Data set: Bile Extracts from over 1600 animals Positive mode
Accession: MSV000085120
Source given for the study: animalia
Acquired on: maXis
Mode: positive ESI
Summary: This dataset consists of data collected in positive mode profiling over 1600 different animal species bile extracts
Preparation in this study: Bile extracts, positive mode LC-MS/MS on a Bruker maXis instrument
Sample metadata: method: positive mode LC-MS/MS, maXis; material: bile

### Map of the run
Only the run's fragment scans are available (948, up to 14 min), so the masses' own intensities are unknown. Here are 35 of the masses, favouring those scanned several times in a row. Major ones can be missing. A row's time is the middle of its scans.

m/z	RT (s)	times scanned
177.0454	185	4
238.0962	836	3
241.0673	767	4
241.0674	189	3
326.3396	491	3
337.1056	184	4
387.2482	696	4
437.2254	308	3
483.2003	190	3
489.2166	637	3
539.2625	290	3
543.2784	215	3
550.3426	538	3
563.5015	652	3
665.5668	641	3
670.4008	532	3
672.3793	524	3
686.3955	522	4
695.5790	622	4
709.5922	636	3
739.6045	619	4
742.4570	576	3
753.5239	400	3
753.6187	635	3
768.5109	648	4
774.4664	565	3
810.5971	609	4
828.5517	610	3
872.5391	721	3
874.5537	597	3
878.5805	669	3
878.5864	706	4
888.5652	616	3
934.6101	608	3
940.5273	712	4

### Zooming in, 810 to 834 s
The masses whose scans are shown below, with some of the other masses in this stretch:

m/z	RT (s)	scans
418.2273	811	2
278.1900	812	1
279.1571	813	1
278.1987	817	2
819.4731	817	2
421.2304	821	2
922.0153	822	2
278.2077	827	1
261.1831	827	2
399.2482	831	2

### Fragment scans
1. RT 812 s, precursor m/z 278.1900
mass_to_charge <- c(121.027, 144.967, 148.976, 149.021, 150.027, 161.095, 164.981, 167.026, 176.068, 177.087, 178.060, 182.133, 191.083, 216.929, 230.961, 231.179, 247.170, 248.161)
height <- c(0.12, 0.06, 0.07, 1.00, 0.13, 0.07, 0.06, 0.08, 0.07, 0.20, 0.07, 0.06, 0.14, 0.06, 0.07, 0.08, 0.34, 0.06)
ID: No confident formula. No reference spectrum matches.

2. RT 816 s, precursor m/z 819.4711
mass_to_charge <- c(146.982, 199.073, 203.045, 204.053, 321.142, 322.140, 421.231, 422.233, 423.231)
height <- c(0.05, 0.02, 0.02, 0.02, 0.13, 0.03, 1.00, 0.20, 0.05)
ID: Composition C36H78NaO14P2+; not identified further. Likely class: Organic phosphoric acids and derivatives.
Peaks: 321.142 C12H27NaO6P+

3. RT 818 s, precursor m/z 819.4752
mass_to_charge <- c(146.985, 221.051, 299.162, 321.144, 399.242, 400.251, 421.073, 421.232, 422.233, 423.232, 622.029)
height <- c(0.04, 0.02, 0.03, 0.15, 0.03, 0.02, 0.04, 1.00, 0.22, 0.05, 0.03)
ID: Composition C36H78NaO14P2+; not identified further.

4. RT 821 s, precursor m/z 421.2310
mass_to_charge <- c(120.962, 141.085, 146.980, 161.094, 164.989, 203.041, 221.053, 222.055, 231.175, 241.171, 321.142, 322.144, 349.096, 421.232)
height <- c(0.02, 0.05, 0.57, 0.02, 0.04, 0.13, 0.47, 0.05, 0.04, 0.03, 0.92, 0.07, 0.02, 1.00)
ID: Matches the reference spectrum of Tri(butoxyethyl)phosphate. Formula C18H39O7P, ion [M+Na]+, structure CCCCOCCOP(=O)(OCCOCCCC)OCCOCCCC. No standard was run, so an isomer is possible. (Organic phosphoric acids and derivatives).
Peaks: 221.053 C6H15NaO5P+; 321.142 C12H27NaO6P+; 421.232 precursor

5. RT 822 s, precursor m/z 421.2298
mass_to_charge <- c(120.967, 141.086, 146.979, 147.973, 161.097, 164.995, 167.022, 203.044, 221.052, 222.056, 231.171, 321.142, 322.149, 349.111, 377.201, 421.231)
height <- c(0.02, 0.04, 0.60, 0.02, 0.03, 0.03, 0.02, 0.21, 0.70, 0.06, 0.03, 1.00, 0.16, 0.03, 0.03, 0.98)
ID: Composition C18H39NaO7P+; not identified further. Likely class: Organic phosphoric acids and derivatives.
Peaks: 203.044 C6H13NaO4P+; 221.052 C6H15NaO5P+; 321.142 C12H27NaO6P+; 421.231 precursor

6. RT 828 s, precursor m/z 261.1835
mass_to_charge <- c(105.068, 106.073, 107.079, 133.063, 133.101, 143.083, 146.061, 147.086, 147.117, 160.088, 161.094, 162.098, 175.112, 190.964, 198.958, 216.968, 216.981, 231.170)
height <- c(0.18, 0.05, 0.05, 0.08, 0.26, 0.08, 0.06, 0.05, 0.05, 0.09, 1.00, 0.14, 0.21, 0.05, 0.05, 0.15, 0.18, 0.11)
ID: Ion formula probably C17H25O2+. This scan alone may not settle the call. Much of the strong signal is not assigned to this ion.

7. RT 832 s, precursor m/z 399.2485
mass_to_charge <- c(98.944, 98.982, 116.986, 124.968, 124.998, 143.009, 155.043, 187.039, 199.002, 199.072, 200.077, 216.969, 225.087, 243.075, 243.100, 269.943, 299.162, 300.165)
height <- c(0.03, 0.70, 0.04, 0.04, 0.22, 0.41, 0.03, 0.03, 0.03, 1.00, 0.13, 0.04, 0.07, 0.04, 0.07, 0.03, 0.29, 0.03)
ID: Tentatively Tri(butoxyethyl)phosphate, CCCCOCCOP(=O)(OCCOCCCC)OCCOCCCC (C18H39O7P, [M+H]+). Likely class: Organic phosphoric acids and derivatives. This scan alone may not settle the call.
Possible structures for C18H39O7P [M+H]+ (probability): Tri(butoxyethyl)phosphate, CCCCOCCOP(=O)(OCCOCCCC)OCCOCCCC: 62%; tris[1-(2-methylpropoxy)ethyl] phosphate, CC(C)COC(C)OP(=O)(OC(C)OCC(C)C)OC(C)OCC(C)C: 9%; not listed: 29%
Peaks: 143.009 C2H8O5P+; 199.072 C6H16O5P+; 225.087 C8H18O5P+

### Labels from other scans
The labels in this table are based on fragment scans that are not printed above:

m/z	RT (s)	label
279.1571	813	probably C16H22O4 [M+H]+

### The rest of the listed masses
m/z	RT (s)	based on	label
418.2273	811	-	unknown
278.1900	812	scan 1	unknown
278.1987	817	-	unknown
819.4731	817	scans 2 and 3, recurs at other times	C36H78NaO14P2+ (perhaps background, or a peak's tail)
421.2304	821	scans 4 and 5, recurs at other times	putatively Tri(butoxyethyl)phosphate, C18H39O7P [M+Na]+, usually a lab contaminant (perhaps background, or a peak's tail)
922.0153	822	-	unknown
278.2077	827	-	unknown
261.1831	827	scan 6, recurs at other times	tentatively C17H25O2+ (the spectrum may be mixed) (perhaps background, or a peak's tail)
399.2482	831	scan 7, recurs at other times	tentatively Tri(butoxyethyl)phosphate, C18H39O7P [M+H]+, usually a lab contaminant (perhaps background, or a peak's tail)